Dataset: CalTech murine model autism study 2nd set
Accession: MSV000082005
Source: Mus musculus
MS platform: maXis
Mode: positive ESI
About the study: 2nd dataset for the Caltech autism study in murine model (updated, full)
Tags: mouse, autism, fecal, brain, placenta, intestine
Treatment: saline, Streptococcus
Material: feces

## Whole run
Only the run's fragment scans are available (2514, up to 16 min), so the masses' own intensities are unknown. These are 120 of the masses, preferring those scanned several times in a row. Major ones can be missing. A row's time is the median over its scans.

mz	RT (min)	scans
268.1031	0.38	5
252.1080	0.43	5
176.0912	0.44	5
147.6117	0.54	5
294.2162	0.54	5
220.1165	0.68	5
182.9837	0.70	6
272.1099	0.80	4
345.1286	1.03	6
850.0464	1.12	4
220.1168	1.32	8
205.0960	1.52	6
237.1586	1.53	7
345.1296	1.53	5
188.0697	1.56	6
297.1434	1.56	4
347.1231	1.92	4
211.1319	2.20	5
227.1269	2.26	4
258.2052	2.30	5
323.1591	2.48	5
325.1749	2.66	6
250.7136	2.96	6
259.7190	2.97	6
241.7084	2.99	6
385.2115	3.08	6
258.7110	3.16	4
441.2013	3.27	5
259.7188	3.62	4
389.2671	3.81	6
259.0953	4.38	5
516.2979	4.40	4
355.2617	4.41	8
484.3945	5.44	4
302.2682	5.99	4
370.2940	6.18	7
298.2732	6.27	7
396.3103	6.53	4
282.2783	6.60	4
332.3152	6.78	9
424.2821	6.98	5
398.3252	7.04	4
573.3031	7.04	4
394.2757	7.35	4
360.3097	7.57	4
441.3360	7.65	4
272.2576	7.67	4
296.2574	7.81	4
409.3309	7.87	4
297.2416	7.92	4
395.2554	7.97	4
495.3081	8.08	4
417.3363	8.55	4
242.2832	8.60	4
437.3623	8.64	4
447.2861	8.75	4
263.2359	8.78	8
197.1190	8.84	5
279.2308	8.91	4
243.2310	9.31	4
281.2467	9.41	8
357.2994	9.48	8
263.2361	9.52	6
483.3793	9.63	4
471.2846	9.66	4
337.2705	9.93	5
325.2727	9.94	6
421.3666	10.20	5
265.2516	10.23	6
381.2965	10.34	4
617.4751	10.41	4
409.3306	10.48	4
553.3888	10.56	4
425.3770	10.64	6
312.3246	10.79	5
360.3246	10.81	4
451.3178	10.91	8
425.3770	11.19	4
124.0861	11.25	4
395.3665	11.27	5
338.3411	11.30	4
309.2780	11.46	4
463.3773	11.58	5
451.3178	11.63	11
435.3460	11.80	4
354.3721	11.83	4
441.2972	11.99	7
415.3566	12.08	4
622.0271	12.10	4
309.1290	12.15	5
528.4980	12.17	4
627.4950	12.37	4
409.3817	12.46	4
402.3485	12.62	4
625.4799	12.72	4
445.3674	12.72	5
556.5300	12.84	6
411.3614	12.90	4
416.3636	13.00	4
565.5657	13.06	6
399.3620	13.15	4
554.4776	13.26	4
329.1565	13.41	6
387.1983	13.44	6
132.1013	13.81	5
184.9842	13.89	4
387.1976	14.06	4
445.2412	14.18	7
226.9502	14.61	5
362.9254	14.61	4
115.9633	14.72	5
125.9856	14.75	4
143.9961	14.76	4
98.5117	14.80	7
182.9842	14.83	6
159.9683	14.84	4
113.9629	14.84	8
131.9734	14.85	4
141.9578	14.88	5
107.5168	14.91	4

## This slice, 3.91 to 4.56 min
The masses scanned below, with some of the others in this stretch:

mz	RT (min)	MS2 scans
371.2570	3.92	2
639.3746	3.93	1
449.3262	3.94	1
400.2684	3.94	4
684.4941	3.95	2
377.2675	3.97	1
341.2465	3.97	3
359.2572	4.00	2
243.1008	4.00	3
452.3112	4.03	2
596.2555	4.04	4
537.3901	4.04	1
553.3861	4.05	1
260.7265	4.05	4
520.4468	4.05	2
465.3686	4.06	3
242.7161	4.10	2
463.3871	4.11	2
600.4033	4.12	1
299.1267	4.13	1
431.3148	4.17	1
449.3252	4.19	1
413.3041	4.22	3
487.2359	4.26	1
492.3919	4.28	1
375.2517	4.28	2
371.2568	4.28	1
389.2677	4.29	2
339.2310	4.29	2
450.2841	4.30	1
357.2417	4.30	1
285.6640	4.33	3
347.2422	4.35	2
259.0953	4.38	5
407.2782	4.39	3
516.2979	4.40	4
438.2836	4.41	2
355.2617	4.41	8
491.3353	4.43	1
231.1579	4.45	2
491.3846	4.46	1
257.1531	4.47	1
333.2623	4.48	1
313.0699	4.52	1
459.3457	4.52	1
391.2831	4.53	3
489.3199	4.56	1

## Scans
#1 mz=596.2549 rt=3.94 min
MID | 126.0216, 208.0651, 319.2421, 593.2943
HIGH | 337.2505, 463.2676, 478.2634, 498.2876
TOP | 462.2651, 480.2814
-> The ion is C26H46NO10S2+. A better scan would help confirm this.

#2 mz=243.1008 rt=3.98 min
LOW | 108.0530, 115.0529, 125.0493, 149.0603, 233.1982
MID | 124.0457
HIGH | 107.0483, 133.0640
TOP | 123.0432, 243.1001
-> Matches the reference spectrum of Equol. Formula C15H14O3, ion [M+H]+, structure Oc1ccc(C2COc3cc(O)ccc3C2)cc1.
Annotated peaks: 107.0483 C7H7O+ hydroxybenzyl; 123.0432 C7H7O2+; 133.0640 C9H9O+; 243.1001 precursor

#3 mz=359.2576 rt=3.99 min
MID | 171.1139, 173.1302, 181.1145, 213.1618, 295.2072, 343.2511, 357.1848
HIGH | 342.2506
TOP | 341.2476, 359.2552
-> The ion is C23H35O3+.

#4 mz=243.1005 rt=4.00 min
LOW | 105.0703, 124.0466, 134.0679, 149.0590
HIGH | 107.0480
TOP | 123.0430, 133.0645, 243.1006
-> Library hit: Equol; C15H14O3; [M+H]+; Oc1ccc(C2COc3cc(O)ccc3C2)cc1.
Annotated peaks: 105.0703 C8H9+; 107.0480 C7H7O+ hydroxybenzyl; 123.0430 C7H7O2+; 133.0645 C9H9O+; 149.0590 C9H9O2+ (piece *C1COc2cc(O)ccc2C1); 243.1006 precursor

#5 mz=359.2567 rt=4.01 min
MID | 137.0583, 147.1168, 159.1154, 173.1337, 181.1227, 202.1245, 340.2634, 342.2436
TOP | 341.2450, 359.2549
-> The ion is C23H35O3+. Confidence 0.98.
Annotated peaks: 137.0583 C8H9O2+; 147.1168 C11H15+; 159.1154 C12H15+; 341.2450 C23H33O2+ (H2O lost); 359.2549 precursor

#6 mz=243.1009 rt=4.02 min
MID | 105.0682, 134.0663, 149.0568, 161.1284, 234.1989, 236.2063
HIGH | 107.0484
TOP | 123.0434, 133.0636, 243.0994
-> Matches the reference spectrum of Equol. Formula C15H14O3, ion [M+H]+, structure Oc1ccc2c(c1)OCC(c1ccc(O)cc1)C2.
Annotated peaks: 107.0484 C7H7O+ hydroxybenzyl; 123.0434 C7H7O2+; 133.0636 C9H9O+; 243.0994 precursor

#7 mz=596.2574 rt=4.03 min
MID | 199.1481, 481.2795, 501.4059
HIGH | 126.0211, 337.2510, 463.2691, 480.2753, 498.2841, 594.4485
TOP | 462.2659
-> Tentatively 3-Sulfocholyltaurine, CC(CCC(=O)NCCS(=O)(=O)O)C1CCC2C3C(O)CC4CC(OS(=O)(=O)O)CCC4(C)C3CC(O)C12C or a related isomer (C26H45NO10S2, [M+H]+). Confidence 0.51.
Possible structures for C26H45NO10S2 [M+H]+ (probability): 3-Sulfocholyltaurine, CC(CCC(=O)NCCS(=O)(=O)O)C1CCC2C3C(O)CC4CC(OS(=O)(=O)O)CCC4(C)C3CC(O)C12C: 0.29; CC(CCC(=O)NCCS(=O)(=O)O)C1CCC2C3C(OS(=O)(=O)O)CC4CC(O)CCC4(C)C3CC(O)C12C: 0.07; CC(CCC(=O)NCCS(=O)(=O)O)C1CCC2C3C(OS(=O)(=O)O)C(O)C4CC(O)CCC4(C)C3CCC12C: 0.03; none of these: 0.61
Annotated peaks: 126.0211 C2H8NO3S+; 199.1481 C15H19+; 337.2510 C24H33O+; 462.2659 C22H40NO9+; 498.2841 C26H44NO6S+ (H2O4S lost)

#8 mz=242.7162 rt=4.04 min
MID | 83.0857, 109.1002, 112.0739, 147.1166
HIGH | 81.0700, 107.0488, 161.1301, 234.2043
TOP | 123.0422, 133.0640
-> No confident match or formula.

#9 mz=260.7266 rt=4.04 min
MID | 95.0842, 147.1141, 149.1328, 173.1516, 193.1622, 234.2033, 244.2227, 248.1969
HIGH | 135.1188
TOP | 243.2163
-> Not annotated.

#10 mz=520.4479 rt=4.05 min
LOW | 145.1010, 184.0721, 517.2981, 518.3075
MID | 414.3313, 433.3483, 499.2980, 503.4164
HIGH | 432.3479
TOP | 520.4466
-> By mass alone: 145.1010 C11H13+.

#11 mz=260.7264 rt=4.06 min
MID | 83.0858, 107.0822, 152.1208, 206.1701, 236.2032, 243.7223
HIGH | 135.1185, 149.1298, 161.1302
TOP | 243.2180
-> Unknown.

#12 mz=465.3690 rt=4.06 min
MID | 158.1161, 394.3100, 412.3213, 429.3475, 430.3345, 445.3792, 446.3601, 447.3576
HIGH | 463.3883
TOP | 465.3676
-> Best ion formula, uncertain: C27H49N2O4+. A better scan would help confirm this.

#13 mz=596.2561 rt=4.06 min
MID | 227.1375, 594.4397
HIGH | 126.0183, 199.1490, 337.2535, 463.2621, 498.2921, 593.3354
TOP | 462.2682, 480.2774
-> The ion is C26H46NO10S2+. Confidence 0.93. Likely class: Steroids and steroid derivatives. A better scan would help confirm this.
Possible structures for C26H45NO10S2 [M+H]+ (probability): 3-Sulfocholyltaurine, CC(CCC(=O)NCCS(=O)(=O)O)C1CCC2C3C(O)CC4CC(OS(=O)(=O)O)CCC4(C)C3CC(O)C12C: 0.16; CC(CCC(=O)NCCS(=O)(=O)O)C1CCC2C3C(OS(=O)(=O)O)C(O)C4CC(O)CCC4(C)C3CCC12C: 0.03; CC(CCC(=O)NCCS(=O)(=O)O)C1CCC2C3C(OS(=O)(=O)O)CC4CC(O)CCC4(C)C3CC(O)C12C: 0.03; none of these: 0.78
Annotated peaks: 126.0183 C5H4NO3+; 337.2535 C21H37OS+

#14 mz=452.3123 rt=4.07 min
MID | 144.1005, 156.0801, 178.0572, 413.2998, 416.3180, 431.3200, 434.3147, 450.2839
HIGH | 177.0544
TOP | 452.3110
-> Best ion formula, uncertain: C24H42N3O5+. A better scan would help confirm this.

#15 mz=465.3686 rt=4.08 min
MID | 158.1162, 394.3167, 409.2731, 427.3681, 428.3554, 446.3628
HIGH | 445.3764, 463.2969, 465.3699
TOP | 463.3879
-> Best ion formula, uncertain: C27H49N2O4+. A better scan would help confirm this. Much of the strong signal is not assigned to this ion.

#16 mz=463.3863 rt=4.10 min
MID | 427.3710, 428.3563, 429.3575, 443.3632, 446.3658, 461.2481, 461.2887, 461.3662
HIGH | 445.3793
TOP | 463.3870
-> Best ion formula, uncertain: C28H51N2O3+. A better scan would help confirm this.

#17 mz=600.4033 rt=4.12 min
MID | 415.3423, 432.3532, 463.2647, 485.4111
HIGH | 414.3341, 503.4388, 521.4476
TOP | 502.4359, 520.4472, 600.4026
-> Best ion formula, uncertain: C31H58N3O6S+. Confidence 0.61.
Annotated peaks: 414.3341 C27H44NO2+; 415.3423 C27H45NO2+•; 485.4111 C28H57N2O2S+; 502.4359 C31H56N3O2+ (H2O4S lost); 600.4026 precursor

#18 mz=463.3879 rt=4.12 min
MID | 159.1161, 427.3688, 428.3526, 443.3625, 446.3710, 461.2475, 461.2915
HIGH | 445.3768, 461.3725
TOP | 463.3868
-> Best ion formula, uncertain: C28H51N2O3+.

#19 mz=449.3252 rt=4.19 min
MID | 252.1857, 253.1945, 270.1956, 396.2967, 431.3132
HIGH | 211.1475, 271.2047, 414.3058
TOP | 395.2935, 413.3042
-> The ion is C27H45O5+. Confidence 0.99.
Possible structures for C27H46O6 [M+H-H2O]+ (probability): CC(CCCC(C)C1C(O)CC2C3C(O)CC4CC(O)CCC4(C)C3CC(O)C21C)C(=O)O: 0.10; none of these: 0.90
Annotated peaks: 211.1475 C16H19+; 270.1956 C19H26O+•; 271.2047 C19H27O+; 395.2935 C27H39O2+ (3 H2O lost); 413.3042 C27H41O3+ (2 H2O lost); 431.3132 C27H43O4+ (H2O lost)

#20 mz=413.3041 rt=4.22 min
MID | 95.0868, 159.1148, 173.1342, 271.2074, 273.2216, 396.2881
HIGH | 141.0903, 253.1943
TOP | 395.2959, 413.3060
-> By mass alone: 141.0903 C8H13O2+.

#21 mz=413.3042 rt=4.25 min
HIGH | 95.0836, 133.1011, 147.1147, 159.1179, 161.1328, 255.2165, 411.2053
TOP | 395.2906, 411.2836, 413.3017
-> C27H41O3+; most likely C27H40O3 as [M+H]+. No structure assigned. Much of the strong signal is not assigned to this ion.

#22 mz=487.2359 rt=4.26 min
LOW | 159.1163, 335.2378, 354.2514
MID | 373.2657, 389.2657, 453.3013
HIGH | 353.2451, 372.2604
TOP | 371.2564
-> Best ion formula, uncertain: C24H39O8S+. A better scan would help confirm this. Much of the strong signal is not assigned to this ion.

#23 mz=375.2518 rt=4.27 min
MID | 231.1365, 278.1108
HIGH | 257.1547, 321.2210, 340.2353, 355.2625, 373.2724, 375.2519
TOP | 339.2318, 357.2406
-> The ion is C23H35O4+.

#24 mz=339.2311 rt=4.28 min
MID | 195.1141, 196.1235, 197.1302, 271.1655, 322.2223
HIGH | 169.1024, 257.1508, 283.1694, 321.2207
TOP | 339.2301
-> Best ion formula, uncertain: C23H31O2+.

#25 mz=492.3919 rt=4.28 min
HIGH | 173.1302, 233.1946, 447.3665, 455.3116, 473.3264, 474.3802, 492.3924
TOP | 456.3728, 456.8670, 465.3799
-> Neutral losses: H2O to 474.3802, HCN to 465.3799.

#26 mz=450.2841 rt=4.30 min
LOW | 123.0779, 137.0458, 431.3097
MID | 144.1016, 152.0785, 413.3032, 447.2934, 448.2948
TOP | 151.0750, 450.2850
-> Best ion formula, uncertain: C25H40NO6+. Confidence 0.59.
Annotated peaks: 144.1016 C7H14NO2+; 151.0750 C9H11O2+; 450.2850 precursor

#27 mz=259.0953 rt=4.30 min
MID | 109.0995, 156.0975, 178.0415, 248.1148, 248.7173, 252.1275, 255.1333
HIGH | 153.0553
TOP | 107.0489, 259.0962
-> Best ion formula, uncertain: C15H15O4+.

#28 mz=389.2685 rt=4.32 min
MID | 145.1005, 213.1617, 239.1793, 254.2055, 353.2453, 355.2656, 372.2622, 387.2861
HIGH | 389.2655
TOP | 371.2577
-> C24H37O4+; most likely C24H36O4 as [M+H]+. No structure assigned. Confidence 0.90.
Possible structures for C24H36O4 [M+H]+ (probability): 3,12-Diketocholanic acid, CC(CCC(=O)O)C1CCC2C3CCC4CC(=O)CCC4(C)C3CC(=O)C12C: 0.33; 3alpha-Hydroxy-15-oxo-5beta-chol-8-en-24-oic Acid, CC(CCC(=O)O)C1CC(=O)C2C3=C(CCC21C)C1(C)CCC(O)CC1CC3: 0.11; 3beta-Hydroxy-7-oxochol-5-en-24-oic Acid, CC(CCC(=O)O)C1CCC2C3C(=O)C=C4CC(O)CCC4(C)C3CCC12C: 0.05; none of these: 0.51
Annotated peaks: 145.1005 C11H13+; 213.1617 C16H21+; 239.1793 C18H23+; 353.2453 C24H33O2+ (2 H2O lost); 371.2577 C24H35O3+ (H2O lost); 389.2655 precursor

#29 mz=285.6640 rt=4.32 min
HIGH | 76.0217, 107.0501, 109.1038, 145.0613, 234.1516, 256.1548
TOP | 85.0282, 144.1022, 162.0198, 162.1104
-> By mass alone: 85.0282 C4H5O2+.

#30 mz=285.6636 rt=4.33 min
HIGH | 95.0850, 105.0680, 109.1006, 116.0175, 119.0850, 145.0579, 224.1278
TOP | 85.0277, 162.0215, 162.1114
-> By mass alone: 85.0277 C4H5O2+.

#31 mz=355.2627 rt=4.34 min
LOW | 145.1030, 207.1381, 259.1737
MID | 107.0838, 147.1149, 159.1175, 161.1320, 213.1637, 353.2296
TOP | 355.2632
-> The ion is C24H35O2+.

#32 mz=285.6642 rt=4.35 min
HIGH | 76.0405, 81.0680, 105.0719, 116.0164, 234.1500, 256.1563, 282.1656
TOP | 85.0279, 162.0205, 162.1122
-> By mass alone: 85.0279 C4H5O2+.

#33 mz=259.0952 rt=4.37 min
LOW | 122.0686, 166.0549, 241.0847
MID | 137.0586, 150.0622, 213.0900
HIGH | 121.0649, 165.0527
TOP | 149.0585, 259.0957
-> C15H14O4, seen as [M+H]+; assigned to O-Desmethylangolensin, CC(C(=O)c1ccc(O)cc1O)c1ccc(O)cc1. Confidence 0.95.
Possible structures for C15H14O4 [M+H]+ (probability): O-Desmethylangolensin, CC(C(=O)c1ccc(O)cc1O)c1ccc(O)cc1: 0.95; none of these: 0.05
Annotated peaks: 121.0649 C8H9O+ (piece *C(C)c1ccc(O)cc1); 137.0586 C8H9O2+; 149.0585 C9H9O2+ (piece *C(=O)C(C)c1ccc(O)cc1); 213.0900 C14H13O2+ (CH2O2 lost); 241.0847 C15H13O3+ (H2O lost); 259.0957 precursor

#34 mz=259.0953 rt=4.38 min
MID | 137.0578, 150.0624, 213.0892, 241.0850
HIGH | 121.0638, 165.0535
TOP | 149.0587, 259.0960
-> The ion is C15H15O4+. Confidence 1.00. Likely class: Stilbenes.
Annotated peaks: 121.0638 C8H9O+; 149.0587 C9H9O2+; 165.0535 C9H9O3+ (C6H6O lost); 213.0892 C14H13O2+ (CH2O2 lost); 241.0850 C15H13O3+ (H2O lost); 259.0960 precursor

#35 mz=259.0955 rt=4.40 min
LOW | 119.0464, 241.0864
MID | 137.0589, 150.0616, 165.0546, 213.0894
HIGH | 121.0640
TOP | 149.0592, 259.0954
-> C15H14O4, seen as [M+H]+; assigned to O-Desmethylangolensin, CC(C(=O)c1ccc(O)cc1O)c1ccc(O)cc1. Confidence 0.97.
Possible structures for C15H14O4 [M+H]+ (probability): O-Desmethylangolensin, CC(C(=O)c1ccc(O)cc1O)c1ccc(O)cc1: 0.97; none of these: 0.03
Annotated peaks: 121.0640 C8H9O+ (piece *C(C)c1ccc(O)cc1); 137.0589 C8H9O2+; 149.0592 C9H9O2+ (piece *C(=O)C(C)c1ccc(O)cc1); 165.0546 C9H9O3+ (piece *C(C)C(=O)c1ccc(O)cc1O); 213.0894 C14H13O2+ (CH2O2 lost); 259.0954 precursor

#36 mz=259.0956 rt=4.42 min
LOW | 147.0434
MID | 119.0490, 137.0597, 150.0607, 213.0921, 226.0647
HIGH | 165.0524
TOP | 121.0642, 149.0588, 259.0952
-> C15H14O4, seen as [M+H]+; assigned to O-Desmethylangolensin, CC(C(=O)c1ccc(O)cc1O)c1ccc(O)cc1. Confidence 0.96.
Possible structures for C15H14O4 [M+H]+ (probability): O-Desmethylangolensin, CC(C(=O)c1ccc(O)cc1O)c1ccc(O)cc1: 0.96; none of these: 0.04
Annotated peaks: 119.0490 C8H7O+; 121.0642 C8H9O+ (piece *C(C)c1ccc(O)cc1); 137.0597 C8H9O2+; 147.0434 C9H7O2+; 149.0588 C9H9O2+ (piece *C(=O)C(C)c1ccc(O)cc1); 259.0952 precursor

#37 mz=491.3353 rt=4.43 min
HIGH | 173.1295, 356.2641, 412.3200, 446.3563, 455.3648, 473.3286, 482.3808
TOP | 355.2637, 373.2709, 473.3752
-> Best ion formula, uncertain: C29H47O6+. Much of the strong signal is not assigned to this ion.

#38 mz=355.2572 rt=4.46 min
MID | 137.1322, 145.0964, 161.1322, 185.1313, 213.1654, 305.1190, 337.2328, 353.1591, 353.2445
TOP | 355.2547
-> By mass alone: 161.1322 C12H17+, 145.0964 C6H13N2O2+, 137.1322 C10H17+.

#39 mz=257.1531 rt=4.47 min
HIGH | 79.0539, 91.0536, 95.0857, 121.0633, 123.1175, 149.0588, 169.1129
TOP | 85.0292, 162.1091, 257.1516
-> Best ion formula, uncertain: C17H21O2+.

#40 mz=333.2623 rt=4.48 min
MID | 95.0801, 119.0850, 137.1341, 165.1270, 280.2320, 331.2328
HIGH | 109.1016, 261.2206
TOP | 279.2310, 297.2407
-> The ion is C18H37O5+. Confidence 0.98.
Possible structures for C18H36O5 [M+H]+ (probability): Isophloionolic acid, O=C(O)CCCCCCCC(O)C(O)CCCCCCCCO: 0.14; 9,10,12-trihydroxyoctadecanoic acid, CCCCCCC(O)CC(O)C(O)CCCCCCCC(=O)O: 0.09; 9,10,13-trihydroxystearic acid, CCCCCC(O)CCC(O)C(O)CCCCCCCC(=O)O: 0.04; none of these: 0.73
Annotated peaks: 109.1016 C8H13+; 119.0850 C9H11+; 165.1270 C11H17O+; 261.2206 C18H29O+; 279.2310 C18H31O2+ (3 H2O lost); 297.2407 C18H33O3+ (2 H2O lost)

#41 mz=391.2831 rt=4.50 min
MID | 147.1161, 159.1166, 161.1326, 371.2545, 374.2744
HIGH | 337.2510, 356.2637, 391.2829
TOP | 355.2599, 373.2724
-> The ion is C24H39O4+. Confidence 1.00. Likely class: Steroids and steroid derivatives.
Annotated peaks: 147.1161 C11H15+; 159.1166 C12H15+; 161.1326 C12H17+; 337.2510 C24H33O+ (3 H2O lost); 355.2599 C24H35O2+ (2 H2O lost); 373.2724 C24H37O3+ (H2O lost)

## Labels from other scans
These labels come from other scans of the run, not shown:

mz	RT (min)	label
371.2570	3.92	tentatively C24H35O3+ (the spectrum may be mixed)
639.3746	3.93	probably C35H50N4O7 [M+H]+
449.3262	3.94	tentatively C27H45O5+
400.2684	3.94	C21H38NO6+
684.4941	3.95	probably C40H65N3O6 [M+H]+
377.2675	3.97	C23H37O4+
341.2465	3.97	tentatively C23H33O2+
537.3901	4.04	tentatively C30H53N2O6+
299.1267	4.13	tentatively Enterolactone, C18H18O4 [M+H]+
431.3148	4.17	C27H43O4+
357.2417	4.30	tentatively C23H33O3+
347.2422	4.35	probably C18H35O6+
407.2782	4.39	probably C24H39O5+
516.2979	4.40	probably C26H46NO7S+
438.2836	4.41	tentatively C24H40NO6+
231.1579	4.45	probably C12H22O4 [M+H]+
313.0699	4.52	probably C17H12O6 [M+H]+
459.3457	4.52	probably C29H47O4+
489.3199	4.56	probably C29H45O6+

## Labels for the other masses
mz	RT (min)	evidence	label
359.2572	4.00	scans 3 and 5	probably C23H35O3+
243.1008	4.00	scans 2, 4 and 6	putatively Equol, C15H14O3 [M+H]+
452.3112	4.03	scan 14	tentatively C24H42N3O5+
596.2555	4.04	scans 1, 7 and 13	tentatively 3-Sulfocholyltaurine or an isomer, C26H45NO10S2 [M+H]+
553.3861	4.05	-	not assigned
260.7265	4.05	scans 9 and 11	not assigned
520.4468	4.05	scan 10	not assigned
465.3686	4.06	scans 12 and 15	tentatively C27H49N2O4+
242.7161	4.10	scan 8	not assigned
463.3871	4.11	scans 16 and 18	tentatively C28H51N2O3+
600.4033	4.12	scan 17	tentatively C31H58N3O6S+
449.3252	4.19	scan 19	C27H45O5+
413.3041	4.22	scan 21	probably C27H40O3 [M+H]+ (the spectrum may be mixed)
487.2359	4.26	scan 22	tentatively C24H39O8S+ (the spectrum may be mixed)
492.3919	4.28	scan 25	not assigned
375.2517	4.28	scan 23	probably C23H35O4+
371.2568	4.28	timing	probably [M+H-H2O]+ of the molecule that gives 389.2677 (C24H36O4)
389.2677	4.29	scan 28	probably C24H36O4 [M+H]+
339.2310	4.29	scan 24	tentatively C23H31O2+
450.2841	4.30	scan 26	tentatively C25H40NO6+
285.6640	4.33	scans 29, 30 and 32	not assigned
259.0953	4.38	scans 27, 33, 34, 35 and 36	O-Desmethylangolensin, C15H14O4 [M+H]+
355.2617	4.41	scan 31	probably C24H35O2+
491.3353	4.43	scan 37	tentatively C29H47O6+ (the spectrum may be mixed)
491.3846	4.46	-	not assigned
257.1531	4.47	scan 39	tentatively C17H21O2+
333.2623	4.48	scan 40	C18H37O5+
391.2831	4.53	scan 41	C24H39O4+

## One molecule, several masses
- At 4.29 min, 2 masses probably come from one molecule, C24H36O4: 389.2677 [M+H]+ and 371.2568 [M+H-H2O]+.